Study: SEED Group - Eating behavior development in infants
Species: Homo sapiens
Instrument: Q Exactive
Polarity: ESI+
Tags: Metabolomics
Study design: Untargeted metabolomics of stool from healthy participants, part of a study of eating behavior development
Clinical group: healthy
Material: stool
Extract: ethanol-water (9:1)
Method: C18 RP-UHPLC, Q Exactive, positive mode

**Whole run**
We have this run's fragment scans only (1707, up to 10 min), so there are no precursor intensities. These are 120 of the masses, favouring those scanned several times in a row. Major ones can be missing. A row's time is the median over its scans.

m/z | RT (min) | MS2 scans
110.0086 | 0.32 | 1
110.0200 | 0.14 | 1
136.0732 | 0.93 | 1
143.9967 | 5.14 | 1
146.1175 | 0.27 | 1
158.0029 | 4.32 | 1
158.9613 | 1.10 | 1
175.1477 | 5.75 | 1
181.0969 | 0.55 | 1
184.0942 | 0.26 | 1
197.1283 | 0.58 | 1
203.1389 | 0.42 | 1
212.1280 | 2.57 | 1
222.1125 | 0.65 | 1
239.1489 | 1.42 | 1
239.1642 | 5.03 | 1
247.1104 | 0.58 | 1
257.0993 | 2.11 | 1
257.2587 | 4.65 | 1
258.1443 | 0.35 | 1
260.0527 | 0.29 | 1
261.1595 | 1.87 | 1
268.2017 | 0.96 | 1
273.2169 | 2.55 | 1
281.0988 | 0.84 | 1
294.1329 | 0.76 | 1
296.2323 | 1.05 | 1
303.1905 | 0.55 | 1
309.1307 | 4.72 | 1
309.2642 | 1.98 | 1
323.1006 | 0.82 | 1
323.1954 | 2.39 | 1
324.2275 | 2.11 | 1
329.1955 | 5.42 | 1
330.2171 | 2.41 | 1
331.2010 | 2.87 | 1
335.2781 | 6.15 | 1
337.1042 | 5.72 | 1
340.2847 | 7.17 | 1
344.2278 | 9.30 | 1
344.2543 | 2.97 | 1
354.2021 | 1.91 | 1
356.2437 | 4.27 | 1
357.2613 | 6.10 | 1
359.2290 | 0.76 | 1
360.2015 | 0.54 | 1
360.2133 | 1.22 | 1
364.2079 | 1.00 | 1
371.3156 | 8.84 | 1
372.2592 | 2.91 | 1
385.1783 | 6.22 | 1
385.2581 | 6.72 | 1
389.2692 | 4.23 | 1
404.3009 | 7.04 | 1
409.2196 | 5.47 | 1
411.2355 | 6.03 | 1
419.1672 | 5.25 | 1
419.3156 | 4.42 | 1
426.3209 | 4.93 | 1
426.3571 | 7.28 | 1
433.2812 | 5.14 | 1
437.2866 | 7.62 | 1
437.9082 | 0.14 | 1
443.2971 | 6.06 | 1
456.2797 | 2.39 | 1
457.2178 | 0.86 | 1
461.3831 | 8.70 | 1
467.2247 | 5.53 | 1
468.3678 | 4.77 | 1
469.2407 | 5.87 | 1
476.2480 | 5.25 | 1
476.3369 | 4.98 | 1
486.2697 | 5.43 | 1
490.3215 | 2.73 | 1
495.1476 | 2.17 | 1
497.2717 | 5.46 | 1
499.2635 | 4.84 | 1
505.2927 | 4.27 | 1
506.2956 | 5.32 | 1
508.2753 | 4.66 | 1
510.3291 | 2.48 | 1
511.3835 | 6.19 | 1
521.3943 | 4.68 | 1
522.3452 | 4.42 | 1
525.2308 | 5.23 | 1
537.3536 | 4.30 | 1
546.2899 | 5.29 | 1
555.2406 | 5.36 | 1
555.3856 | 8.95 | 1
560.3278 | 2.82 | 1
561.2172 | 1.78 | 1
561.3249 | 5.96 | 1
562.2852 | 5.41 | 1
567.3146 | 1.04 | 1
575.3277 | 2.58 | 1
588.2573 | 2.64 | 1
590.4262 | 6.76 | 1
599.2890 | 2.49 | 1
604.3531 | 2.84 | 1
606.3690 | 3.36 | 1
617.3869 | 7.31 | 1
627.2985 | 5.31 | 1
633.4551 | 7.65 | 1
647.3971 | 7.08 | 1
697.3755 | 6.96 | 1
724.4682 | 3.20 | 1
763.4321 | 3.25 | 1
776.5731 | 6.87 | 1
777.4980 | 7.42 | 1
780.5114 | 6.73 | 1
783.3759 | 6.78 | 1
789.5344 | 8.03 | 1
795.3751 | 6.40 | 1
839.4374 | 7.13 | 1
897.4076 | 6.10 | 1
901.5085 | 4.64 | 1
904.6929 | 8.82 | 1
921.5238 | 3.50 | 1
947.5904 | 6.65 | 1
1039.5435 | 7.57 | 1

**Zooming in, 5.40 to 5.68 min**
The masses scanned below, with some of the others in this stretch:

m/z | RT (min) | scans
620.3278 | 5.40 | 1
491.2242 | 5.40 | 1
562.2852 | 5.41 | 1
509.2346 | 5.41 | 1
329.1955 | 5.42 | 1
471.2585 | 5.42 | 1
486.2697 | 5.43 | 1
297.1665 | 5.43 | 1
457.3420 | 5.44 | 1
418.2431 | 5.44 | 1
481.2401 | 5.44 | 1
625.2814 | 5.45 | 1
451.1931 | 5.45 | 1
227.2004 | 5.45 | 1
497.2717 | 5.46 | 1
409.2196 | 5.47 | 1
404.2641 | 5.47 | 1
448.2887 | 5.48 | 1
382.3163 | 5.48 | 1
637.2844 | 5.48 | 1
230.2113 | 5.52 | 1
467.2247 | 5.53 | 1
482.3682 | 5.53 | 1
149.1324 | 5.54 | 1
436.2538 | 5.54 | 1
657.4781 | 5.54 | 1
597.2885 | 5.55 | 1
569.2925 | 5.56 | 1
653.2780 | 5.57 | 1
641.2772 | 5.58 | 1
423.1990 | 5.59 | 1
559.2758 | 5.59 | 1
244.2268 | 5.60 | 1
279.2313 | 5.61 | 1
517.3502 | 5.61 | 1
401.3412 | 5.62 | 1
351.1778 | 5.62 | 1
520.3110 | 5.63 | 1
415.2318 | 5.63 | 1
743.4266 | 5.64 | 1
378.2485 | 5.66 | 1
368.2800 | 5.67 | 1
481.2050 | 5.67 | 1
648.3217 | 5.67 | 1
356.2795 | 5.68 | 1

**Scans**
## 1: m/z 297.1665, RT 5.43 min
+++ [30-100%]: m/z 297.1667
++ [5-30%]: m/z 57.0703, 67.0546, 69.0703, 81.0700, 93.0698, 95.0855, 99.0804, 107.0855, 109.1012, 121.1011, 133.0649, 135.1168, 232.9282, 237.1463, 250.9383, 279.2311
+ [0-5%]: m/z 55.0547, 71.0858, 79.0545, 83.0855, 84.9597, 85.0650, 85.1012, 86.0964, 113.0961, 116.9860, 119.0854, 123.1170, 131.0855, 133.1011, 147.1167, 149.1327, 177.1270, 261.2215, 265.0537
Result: Mass differences fit C2H4O2 to 237.1463. Small ions: 147.1167 C11H15+, 135.1168 C10H15+, 131.0855 C10H11+, 123.1170 C9H15+, 121.1011 C9H13+, 119.0854 C9H11+, 113.0961 C7H13O+, 109.1012 C8H13+, 107.0855 C8H11+, 99.0804 C6H11O+, 95.0855 C7H11+, 93.0698 C7H9+, 86.0964 C5H12N+, 85.1012 C6H13+, 85.0650 C5H9O+, 83.0855 C6H11+, 81.0700 C6H9+, 79.0545 C6H7+, 71.0858 C5H11+, 69.0703 C5H9+, 67.0546 C5H7+, 57.0703 C4H9+, 55.0547 C4H7+. No confident formula. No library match.

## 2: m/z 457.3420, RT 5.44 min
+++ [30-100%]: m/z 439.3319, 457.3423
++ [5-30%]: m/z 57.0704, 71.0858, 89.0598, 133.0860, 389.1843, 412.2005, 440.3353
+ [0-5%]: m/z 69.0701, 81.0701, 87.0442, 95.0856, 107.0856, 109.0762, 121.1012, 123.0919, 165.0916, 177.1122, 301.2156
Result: C28H45N2O3+; most likely C28H44N2O3 as [M+H]+. No structure assigned.
Peak assignments:
  457.3423 = C28H45N2O3+ (precursor)
  439.3319 = C28H43N2O2+ (loss of H2O)
  109.0762 = C6H9N2+
  71.0858 = C5H11+
  57.0704 = C4H9+

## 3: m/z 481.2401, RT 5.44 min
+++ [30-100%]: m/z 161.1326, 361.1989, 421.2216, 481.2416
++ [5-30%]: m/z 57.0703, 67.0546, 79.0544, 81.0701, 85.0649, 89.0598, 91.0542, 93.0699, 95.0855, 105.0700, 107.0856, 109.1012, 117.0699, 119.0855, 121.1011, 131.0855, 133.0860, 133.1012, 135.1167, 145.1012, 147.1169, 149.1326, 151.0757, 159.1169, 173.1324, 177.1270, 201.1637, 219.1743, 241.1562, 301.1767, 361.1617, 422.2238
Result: Best ion formula, uncertain: C23H38NaO9+.
Peak assignments:
  481.2416 = C23H38NaO9+ (precursor)
  361.1989 = C19H30NaO5+
  361.1617 = C18H26NaO6+
  301.1767 = C17H26NaO3+
  241.1562 = C15H22NaO+
  219.1743 = C15H23O+
  201.1637 = C15H21+
  177.1270 = C12H17O+
  173.1324 = C13H17+
  161.1326 = C12H17+
  159.1169 = C12H15+
  151.0757 = C9H11O2+
  149.1326 = C11H17+
  147.1169 = C11H15+
  145.1012 = C11H13+
  135.1167 = C10H15+
  131.0855 = C10H11+
  121.1011 = C9H13+
  119.0855 = C9H11+
  117.0699 = C9H9+
  109.1012 = C8H13+
  107.0856 = C8H11+
  105.0700 = C8H9+
  95.0855 = C7H11+
  93.0699 = C7H9+
  91.0542 = C7H7+
  89.0598 = C4H9O2+
  85.0649 = C5H9O+
  81.0701 = C6H9+
  79.0544 = C6H7+
  67.0546 = C5H7+
  57.0703 = C4H9+

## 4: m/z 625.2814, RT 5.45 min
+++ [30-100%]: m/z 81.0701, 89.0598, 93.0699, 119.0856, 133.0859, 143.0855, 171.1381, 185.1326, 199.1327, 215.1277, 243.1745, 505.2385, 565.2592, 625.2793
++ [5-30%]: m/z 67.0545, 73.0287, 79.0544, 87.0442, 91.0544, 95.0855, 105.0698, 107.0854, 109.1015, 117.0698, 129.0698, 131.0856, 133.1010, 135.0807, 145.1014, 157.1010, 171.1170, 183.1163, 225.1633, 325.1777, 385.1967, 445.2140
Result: Mass differences fit C2H4O2 to 565.2592. Small ions: 171.1381 C10H19O2+, 171.1170 C13H15+, 157.1010 C12H13+, 145.1014 C11H13+, 143.0855 C11H11+, 135.0807 C9H11O+, 131.0856 C10H11+, 129.0698 C10H9+, 119.0856 C9H11+, 117.0698 C9H9+, 109.1015 C8H13+, 107.0854 C8H11+, 105.0698 C8H9+, 95.0855 C7H11+, 93.0699 C7H9+, 91.0544 C7H7+, 89.0598 C4H9O2+, 87.0442 C4H7O2+, 81.0701 C6H9+, 79.0544 C6H7+, 73.0287 C3H5O2+, 67.0545 C5H7+. Possible markers: 91.0544 (benzyl or tropylium), 89.0598 (polyethylene glycol unit). Formula candidates: C26H45N2O15+ 0.49. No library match.

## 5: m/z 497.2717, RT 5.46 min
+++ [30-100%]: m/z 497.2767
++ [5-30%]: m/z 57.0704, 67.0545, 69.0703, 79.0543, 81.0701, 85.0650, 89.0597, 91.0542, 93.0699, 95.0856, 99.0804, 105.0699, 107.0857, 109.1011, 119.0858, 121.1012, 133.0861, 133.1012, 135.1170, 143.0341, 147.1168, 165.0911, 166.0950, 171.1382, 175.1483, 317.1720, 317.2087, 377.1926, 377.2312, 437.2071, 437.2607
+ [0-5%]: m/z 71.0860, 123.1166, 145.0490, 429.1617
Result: Mass differences fit C6H12O6 to 317.2087. Small ions: 171.1382 C10H19O2+, 147.1168 C11H15+, 135.1170 C10H15+, 123.1166 C9H15+, 121.1012 C9H13+, 119.0858 C9H11+, 109.1011 C8H13+, 107.0857 C8H11+, 105.0699 C8H9+, 99.0804 C6H11O+, 95.0856 C7H11+, 93.0699 C7H9+, 91.0542 C7H7+, 89.0597 C4H9O2+, 85.0650 C5H9O+, 81.0701 C6H9+, 79.0543 C6H7+, 71.0860 C5H11+, 69.0703 C5H9+, 67.0545 C5H7+, 57.0704 C4H9+. Possible markers: 91.0542 (benzyl or tropylium), 89.0597 (polyethylene glycol unit). No confident formula. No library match.

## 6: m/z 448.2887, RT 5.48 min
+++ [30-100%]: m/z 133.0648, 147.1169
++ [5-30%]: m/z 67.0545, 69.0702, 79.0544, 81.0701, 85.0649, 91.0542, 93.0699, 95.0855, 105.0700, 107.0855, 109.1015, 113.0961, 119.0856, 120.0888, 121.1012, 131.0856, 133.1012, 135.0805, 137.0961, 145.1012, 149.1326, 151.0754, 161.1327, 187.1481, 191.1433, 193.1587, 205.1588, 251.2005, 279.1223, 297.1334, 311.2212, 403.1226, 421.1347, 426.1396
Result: Best ion formula, uncertain: C22H42NO8+. A better scan would help confirm this.
Peak assignments:
  311.2212 = C18H31O4+
  251.2005 = C16H27O2+
  205.1588 = C14H21O+
  193.1587 = C13H21O+
  191.1433 = C13H19O+
  187.1481 = C14H19+
  161.1327 = C12H17+
  151.0754 = C9H11O2+
  149.1326 = C11H17+
  147.1169 = C11H15+
  145.1012 = C11H13+
  137.0961 = C9H13O+
  135.0805 = C9H11O+
  133.0648 = C9H9O+
  131.0856 = C10H11+
  121.1012 = C9H13+
  119.0856 = C9H11+
  113.0961 = C7H13O+
  109.1015 = C8H13+
  107.0855 = C8H11+
  105.0700 = C8H9+
  95.0855 = C7H11+
  93.0699 = C7H9+
  91.0542 = C7H7+
  85.0649 = C5H9O+
  81.0701 = C6H9+
  79.0544 = C6H7+
  69.0702 = C5H9+
  67.0545 = C5H7+

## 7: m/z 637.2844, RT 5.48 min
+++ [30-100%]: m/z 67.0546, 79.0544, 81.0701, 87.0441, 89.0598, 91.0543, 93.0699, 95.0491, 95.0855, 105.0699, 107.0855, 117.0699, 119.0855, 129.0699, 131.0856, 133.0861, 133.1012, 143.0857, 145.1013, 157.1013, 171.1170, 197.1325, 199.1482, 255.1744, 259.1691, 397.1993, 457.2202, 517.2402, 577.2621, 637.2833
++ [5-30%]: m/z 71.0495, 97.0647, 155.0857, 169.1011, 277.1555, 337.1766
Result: Best ion formula, uncertain: C30H46NaO13+.
Peak assignments:
  637.2833 = C30H46NaO13+ (precursor)
  577.2621 = C28H42NaO11+ (loss of C2H4O2)
  517.2402 = C26H38NaO9+
  457.2202 = C24H34NaO7+
  397.1993 = C22H30NaO5+
  337.1766 = C20H26NaO3+
  277.1555 = C18H22NaO+
  259.1691 = C17H23O2+
  255.1744 = C18H23O+
  199.1482 = C15H19+
  197.1325 = C15H17+
  171.1170 = C13H15+
  169.1011 = C13H13+
  157.1013 = C12H13+
  155.0857 = C12H11+
  145.1013 = C11H13+
  143.0857 = C11H11+
  131.0856 = C10H11+
  129.0699 = C10H9+
  119.0855 = C9H11+
  117.0699 = C9H9+
  107.0855 = C8H11+
  105.0699 = C8H9+
  97.0647 = C6H9O+
  95.0855 = C7H11+
  95.0491 = C6H7O+
  93.0699 = C7H9+
  91.0543 = C7H7+
  89.0598 = C4H9O2+
  87.0441 = C4H7O2+
  81.0701 = C6H9+
  79.0544 = C6H7+
  71.0495 = C4H7O+
  67.0546 = C5H7+

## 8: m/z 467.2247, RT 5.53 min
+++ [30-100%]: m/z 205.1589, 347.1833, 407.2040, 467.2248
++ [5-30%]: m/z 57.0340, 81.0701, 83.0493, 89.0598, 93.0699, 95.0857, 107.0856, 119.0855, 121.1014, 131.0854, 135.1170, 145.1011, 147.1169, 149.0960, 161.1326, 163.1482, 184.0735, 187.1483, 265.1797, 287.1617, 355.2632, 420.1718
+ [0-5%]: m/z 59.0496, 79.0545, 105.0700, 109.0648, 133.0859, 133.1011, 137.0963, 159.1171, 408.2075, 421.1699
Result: C22H36NaO9+; most likely C22H36O9 as [M+Na]+. No structure assigned.
Peak assignments:
  467.2248 = C22H36NaO9+ (precursor)
  407.2040 = C20H32NaO7+ (loss of C2H4O2)
  347.1833 = C18H28NaO5+
  287.1617 = C16H24NaO3+
  265.1797 = C16H25O3+
  205.1589 = C14H21O+
  187.1483 = C14H19+
  163.1482 = C12H19+
  161.1326 = C12H17+
  159.1171 = C12H15+
  149.0960 = C10H13O+
  147.1169 = C11H15+
  145.1011 = C11H13+
  137.0963 = C9H13O+
  135.1170 = C10H15+
  131.0854 = C10H11+
  121.1014 = C9H13+
  119.0855 = C9H11+
  109.0648 = C7H9O+
  107.0856 = C8H11+
  105.0700 = C8H9+
  95.0857 = C7H11+
  93.0699 = C7H9+
  89.0598 = C4H9O2+
  83.0493 = C5H7O+
  81.0701 = C6H9+
  79.0545 = C6H7+
  59.0496 = C3H7O+
  57.0340 = C3H5O+

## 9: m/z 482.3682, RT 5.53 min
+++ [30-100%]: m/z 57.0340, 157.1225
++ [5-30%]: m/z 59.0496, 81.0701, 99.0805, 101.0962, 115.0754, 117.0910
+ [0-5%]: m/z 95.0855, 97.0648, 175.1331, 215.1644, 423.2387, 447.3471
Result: C24H52NO8+; most likely C24H48O8 as [M+NH4]+. No structure assigned.
Candidates for C24H48O8 [M+NH4]+, with the chance of each:
  C=CCOCC(C)OCC(C)OCC(C)OCC(C)OCC(C)OCC(C)OCC(C)O (in silico): 0.10
  1,5,9,13,17,21,25,29-octaoxacyclodotriacontane, C1COCCCOCCCOCCCOCCCOCCCOCCCOCCCOC1: 0.08
  not listed: 0.82
Peak assignments:
  157.1225 = C9H17O2+
  117.0910 = C6H13O2+
  115.0754 = C6H11O2+
  101.0962 = C6H13O+
  99.0805 = C6H11O+
  81.0701 = C6H9+
  59.0496 = C3H7O+
  57.0340 = C3H5O+

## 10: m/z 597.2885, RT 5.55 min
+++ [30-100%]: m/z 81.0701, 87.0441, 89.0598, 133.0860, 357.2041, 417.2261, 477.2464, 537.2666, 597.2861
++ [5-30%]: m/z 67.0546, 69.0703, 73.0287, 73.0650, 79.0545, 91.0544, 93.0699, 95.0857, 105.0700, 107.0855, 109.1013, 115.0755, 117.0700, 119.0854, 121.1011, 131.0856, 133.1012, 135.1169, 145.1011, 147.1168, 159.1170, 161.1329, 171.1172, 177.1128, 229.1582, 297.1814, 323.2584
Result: C28H46NaO12+; most likely C28H46O12 as [M+Na]+. No structure assigned. A better scan would help confirm this.
Peak assignments:
  597.2861 = C28H46NaO12+ (precursor)
  537.2666 = C26H42NaO10+ (loss of C2H4O2)
  417.2261 = C22H34NaO6+
  357.2041 = C20H30NaO4+
  323.2584 = C20H35O3+
  297.1814 = C18H26NaO2+
  229.1582 = C16H21O+
  177.1128 = C8H17O4+
  171.1172 = C13H15+
  161.1329 = C12H17+
  159.1170 = C12H15+
  147.1168 = C11H15+
  145.1011 = C11H13+
  135.1169 = C10H15+
  131.0856 = C10H11+
  121.1011 = C9H13+
  119.0854 = C9H11+
  117.0700 = C9H9+
  115.0755 = C6H11O2+
  109.1013 = C8H13+
  107.0855 = C8H11+
  105.0700 = C8H9+
  95.0857 = C7H11+
  93.0699 = C7H9+
  91.0544 = C7H7+
  89.0598 = C4H9O2+
  87.0441 = C4H7O2+
  81.0701 = C6H9+
  79.0545 = C6H7+
  73.0650 = C4H9O+
  73.0287 = C3H5O2+
  69.0703 = C5H9+
  67.0546 = C5H7+

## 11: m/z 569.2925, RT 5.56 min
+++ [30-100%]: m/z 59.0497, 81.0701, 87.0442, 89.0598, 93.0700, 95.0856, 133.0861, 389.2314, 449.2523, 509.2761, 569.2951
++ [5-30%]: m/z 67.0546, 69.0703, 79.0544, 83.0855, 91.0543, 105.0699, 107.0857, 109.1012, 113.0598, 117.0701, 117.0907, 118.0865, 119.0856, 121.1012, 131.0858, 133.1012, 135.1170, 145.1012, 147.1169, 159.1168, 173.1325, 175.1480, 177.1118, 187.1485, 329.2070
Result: Mass differences fit C6H12O6 to 389.2314. Small ions: 173.1325 C13H17+, 159.1168 C12H15+, 147.1169 C11H15+, 145.1012 C11H13+, 135.1170 C10H15+, 131.0858 C10H11+, 121.1012 C9H13+, 119.0856 C9H11+, 118.0865 C5H12NO2+, 117.0701 C9H9+, 113.0598 C6H9O2+, 109.1012 C8H13+, 107.0857 C8H11+, 105.0699 C8H9+, 95.0856 C7H11+, 93.0700 C7H9+, 91.0543 C7H7+, 89.0598 C4H9O2+, 87.0442 C4H7O2+, 83.0855 C6H11+, 81.0701 C6H9+, 79.0544 C6H7+, 69.0703 C5H9+, 67.0546 C5H7+, 59.0497 C3H7O+. Possible markers: 91.0543 (benzyl or tropylium), 89.0598 (polyethylene glycol unit). No confident formula. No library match.

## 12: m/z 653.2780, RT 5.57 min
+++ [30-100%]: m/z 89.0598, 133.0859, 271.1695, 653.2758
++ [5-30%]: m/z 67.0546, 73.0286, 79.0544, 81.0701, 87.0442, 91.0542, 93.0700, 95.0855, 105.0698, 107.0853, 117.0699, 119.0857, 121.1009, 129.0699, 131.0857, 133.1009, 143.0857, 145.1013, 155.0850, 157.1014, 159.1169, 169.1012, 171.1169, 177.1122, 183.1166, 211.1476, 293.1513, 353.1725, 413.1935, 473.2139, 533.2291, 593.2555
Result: Mass differences fit C2H4O2 to 593.2555, C6H12O6 to 473.2139. Small ions: 171.1169 C13H15+, 169.1012 C13H13+, 159.1169 C12H15+, 157.1014 C12H13+, 155.0850 C12H11+, 145.1013 C11H13+, 143.0857 C11H11+, 131.0857 C10H11+, 129.0699 C10H9+, 121.1009 C9H13+, 119.0857 C9H11+, 117.0699 C9H9+, 107.0853 C8H11+, 105.0698 C8H9+, 95.0855 C7H11+, 93.0700 C7H9+, 91.0542 C7H7+, 89.0598 C4H9O2+, 87.0442 C4H7O2+, 81.0701 C6H9+, 79.0544 C6H7+, 73.0286 C3H5O2+, 67.0546 C5H7+. Possible markers: 91.0542 (benzyl or tropylium), 89.0598 (polyethylene glycol unit). Formula candidates: C25H50O17P+ 0.21; C30H46NaO14+ 0.09. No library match.

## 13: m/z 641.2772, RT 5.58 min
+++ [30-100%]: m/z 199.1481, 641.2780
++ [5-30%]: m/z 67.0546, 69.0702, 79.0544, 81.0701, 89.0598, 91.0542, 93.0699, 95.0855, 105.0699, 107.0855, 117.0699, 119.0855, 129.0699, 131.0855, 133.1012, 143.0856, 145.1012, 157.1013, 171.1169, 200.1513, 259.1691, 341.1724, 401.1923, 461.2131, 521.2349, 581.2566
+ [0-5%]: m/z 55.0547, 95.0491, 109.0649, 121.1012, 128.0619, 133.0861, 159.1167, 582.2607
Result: Mass differences fit C2H4O2 to 581.2566. Small ions: 171.1169 C13H15+, 157.1013 C12H13+, 145.1012 C11H13+, 143.0856 C11H11+, 131.0855 C10H11+, 129.0699 C10H9+, 119.0855 C9H11+, 117.0699 C9H9+, 107.0855 C8H11+, 105.0699 C8H9+, 95.0855 C7H11+, 93.0699 C7H9+, 91.0542 C7H7+, 89.0598 C4H9O2+, 81.0701 C6H9+, 79.0544 C6H7+, 69.0702 C5H9+, 67.0546 C5H7+. Possible markers: 91.0542 (benzyl or tropylium). Formula candidates: C26H45N2O16+ 0.27; C31H45O14+ 0.16; C24H50O17P+ 0.09. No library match.

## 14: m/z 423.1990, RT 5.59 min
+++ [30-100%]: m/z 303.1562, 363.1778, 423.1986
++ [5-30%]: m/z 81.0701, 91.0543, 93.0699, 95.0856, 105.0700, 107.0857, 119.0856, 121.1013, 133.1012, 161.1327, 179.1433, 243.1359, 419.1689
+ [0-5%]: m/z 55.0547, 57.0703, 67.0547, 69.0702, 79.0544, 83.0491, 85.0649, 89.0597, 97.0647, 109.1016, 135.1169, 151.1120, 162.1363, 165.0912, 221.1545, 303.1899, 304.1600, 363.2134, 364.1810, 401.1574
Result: Mass differences fit C2H4O2 to 363.1778, C6H12O6 to 243.1359. Small ions: 161.1327 C12H17+, 151.1120 C10H15O+, 135.1169 C10H15+, 121.1013 C9H13+, 119.0856 C9H11+, 107.0857 C8H11+, 105.0700 C8H9+, 95.0856 C7H11+, 93.0699 C7H9+, 91.0543 C7H7+, 81.0701 C6H9+, 79.0544 C6H7+, 69.0702 C5H9+, 67.0547 C5H7+. Formula candidates: C20H32NaO8+ 0.21. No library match.

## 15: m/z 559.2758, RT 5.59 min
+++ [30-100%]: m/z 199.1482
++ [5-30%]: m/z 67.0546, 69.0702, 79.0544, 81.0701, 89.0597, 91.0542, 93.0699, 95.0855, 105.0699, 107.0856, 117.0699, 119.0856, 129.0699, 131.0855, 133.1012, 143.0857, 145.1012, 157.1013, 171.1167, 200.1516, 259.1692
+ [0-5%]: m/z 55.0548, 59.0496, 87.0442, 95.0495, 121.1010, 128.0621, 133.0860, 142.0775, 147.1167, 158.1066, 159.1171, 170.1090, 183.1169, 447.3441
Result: Best ion formula, uncertain: C27H43O12+.
Peak assignments:
  259.1692 = C17H23O2+
  199.1482 = C15H19+
  171.1167 = C13H15+
  157.1013 = C12H13+
  145.1012 = C11H13+
  143.0857 = C11H11+
  131.0855 = C10H11+
  129.0699 = C10H9+
  121.1010 = C9H13+
  119.0856 = C9H11+
  117.0699 = C9H9+
  107.0856 = C8H11+
  105.0699 = C8H9+
  95.0855 = C7H11+
  93.0699 = C7H9+
  91.0542 = C7H7+
  89.0597 = C4H9O2+
  81.0701 = C6H9+
  79.0544 = C6H7+
  69.0702 = C5H9+
  67.0546 = C5H7+
  55.0548 = C4H7+

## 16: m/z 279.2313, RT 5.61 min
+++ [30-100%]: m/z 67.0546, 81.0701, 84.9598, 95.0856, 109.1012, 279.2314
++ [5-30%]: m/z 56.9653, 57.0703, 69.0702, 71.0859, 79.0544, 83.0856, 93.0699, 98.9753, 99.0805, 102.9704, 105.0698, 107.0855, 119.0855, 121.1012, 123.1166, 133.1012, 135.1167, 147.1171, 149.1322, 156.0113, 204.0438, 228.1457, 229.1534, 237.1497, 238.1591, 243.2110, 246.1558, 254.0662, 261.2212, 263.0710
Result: Composition C18H31O2+; not identified further. Class: Fatty Acyls.
Peak assignments:
  279.2314 = C18H31O2+ (precursor)
  261.2212 = C18H29O+ (loss of H2O)
  243.2110 = C18H27+ (loss of 2 H2O)
  149.1322 = C11H17+
  147.1171 = C11H15+
  135.1167 = C10H15+
  123.1166 = C9H15+
  121.1012 = C9H13+
  119.0855 = C9H11+
  109.1012 = C8H13+
  107.0855 = C8H11+
  105.0698 = C8H9+
  99.0805 = C6H11O+
  95.0856 = C7H11+
  93.0699 = C7H9+
  83.0856 = C6H11+
  81.0701 = C6H9+
  79.0544 = C6H7+
  71.0859 = C5H11+
  69.0702 = C5H9+
  67.0546 = C5H7+
  57.0703 = C4H9+

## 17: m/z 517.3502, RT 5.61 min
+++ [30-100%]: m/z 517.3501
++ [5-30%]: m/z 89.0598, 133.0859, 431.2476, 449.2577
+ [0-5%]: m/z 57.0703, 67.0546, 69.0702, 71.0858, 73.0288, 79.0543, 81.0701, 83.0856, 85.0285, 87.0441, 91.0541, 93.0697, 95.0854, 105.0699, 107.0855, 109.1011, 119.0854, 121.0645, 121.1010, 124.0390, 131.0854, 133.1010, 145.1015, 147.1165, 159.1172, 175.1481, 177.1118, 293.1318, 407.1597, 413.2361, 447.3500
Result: C29H50NaO6+; most likely C29H50O6 as [M+Na]+. No structure assigned. Class: Steroids and steroid derivatives. This ion alone may not settle the call.
Peak assignments:
  517.3501 = C29H50NaO6+ (precursor)
  175.1481 = C13H19+
  159.1172 = C12H15+
  147.1165 = C11H15+
  145.1015 = C11H13+
  131.0854 = C10H11+
  121.1010 = C9H13+
  121.0645 = C8H9O+
  119.0854 = C9H11+
  109.1011 = C8H13+
  107.0855 = C8H11+
  105.0699 = C8H9+
  95.0854 = C7H11+
  93.0697 = C7H9+
  91.0541 = C7H7+
  87.0441 = C4H7O2+
  85.0285 = C4H5O2+
  83.0856 = C6H11+
  81.0701 = C6H9+
  79.0543 = C6H7+
  73.0288 = C3H5O2+
  71.0858 = C5H11+
  67.0546 = C5H7+
  57.0703 = C4H9+

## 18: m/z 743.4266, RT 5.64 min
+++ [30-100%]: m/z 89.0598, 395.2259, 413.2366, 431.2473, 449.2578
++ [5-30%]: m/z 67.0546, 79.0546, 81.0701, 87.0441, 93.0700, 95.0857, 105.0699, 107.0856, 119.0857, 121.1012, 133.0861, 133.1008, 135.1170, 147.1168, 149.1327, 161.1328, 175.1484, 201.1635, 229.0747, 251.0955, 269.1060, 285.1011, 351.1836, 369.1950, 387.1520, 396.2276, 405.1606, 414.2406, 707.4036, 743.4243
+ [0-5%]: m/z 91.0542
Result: Mass differences fit 2 H2O to 707.4036. Small ions: 161.1328 C12H17+, 149.1327 C11H17+, 147.1168 C11H15+, 135.1170 C10H15+, 121.1012 C9H13+, 119.0857 C9H11+, 107.0856 C8H11+, 105.0699 C8H9+, 95.0857 C7H11+, 93.0700 C7H9+, 89.0598 C4H9O2+, 87.0441 C4H7O2+, 81.0701 C6H9+, 79.0546 C6H7+, 67.0546 C5H7+. Possible markers: 89.0598 (polyethylene glycol unit). No confident formula. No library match.

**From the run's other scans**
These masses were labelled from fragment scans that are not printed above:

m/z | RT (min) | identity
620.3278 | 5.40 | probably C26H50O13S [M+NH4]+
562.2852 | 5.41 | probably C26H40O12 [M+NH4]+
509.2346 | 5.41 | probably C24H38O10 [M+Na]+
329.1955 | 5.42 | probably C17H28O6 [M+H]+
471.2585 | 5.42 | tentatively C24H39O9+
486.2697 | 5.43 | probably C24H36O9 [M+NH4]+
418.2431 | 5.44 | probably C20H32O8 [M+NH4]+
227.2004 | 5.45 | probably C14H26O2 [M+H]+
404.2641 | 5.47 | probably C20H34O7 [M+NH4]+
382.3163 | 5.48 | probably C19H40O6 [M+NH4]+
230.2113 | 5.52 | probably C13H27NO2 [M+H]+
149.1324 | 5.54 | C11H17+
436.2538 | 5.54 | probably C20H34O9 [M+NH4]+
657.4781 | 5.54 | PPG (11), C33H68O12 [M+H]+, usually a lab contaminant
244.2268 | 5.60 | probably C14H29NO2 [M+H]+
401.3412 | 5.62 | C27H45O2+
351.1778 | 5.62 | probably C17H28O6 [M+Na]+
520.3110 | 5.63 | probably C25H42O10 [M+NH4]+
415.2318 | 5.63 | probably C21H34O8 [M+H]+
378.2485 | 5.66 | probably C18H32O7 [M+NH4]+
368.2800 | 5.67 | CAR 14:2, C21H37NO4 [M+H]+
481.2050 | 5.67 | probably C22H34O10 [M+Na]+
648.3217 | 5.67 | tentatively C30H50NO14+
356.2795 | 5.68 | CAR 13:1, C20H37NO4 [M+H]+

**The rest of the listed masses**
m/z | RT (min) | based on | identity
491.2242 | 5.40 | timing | probably [M+Na]+ of the molecule that gives 486.2697 (C24H36O9)
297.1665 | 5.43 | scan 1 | unassigned
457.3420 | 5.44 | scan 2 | probably C28H44N2O3 [M+H]+
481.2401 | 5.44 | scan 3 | tentatively C23H38NaO9+
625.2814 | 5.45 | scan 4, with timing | probably [M+Na]+ of the molecule that gives 620.3278 (C26H50O13S)
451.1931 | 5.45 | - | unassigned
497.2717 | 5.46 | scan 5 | unassigned
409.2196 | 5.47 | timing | probably [M+Na]+ of the molecule that gives 404.2641 (C20H34O7)
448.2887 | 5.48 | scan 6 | tentatively C22H42NO8+
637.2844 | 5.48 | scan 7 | tentatively C30H46NaO13+
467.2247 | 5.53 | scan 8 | probably C22H36O9 [M+Na]+
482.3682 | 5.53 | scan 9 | probably C24H48O8 [M+NH4]+
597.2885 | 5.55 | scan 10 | probably C28H46O12 [M+Na]+
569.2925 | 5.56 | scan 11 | unassigned
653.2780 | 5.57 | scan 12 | unassigned
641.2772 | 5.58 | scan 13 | unassigned
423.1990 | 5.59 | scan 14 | unassigned
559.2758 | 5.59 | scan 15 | tentatively C27H43O12+
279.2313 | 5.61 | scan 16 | C18H31O2+
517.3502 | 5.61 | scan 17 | probably C29H50O6 [M+Na]+
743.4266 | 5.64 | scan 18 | unassigned

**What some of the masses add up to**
- At 5.40 min, 2 masses probably come from one molecule, C26H50O13S: 620.3278 [M+NH4]+ and 625.2814 [M+Na]+.
- At 5.43 min, 2 masses probably come from one molecule, C24H36O9: 486.2697 [M+NH4]+ and 491.2242 [M+Na]+.
- At 5.47 min, 2 masses probably come from one molecule, C20H34O7: 404.2641 [M+NH4]+ and 409.2196 [M+Na]+.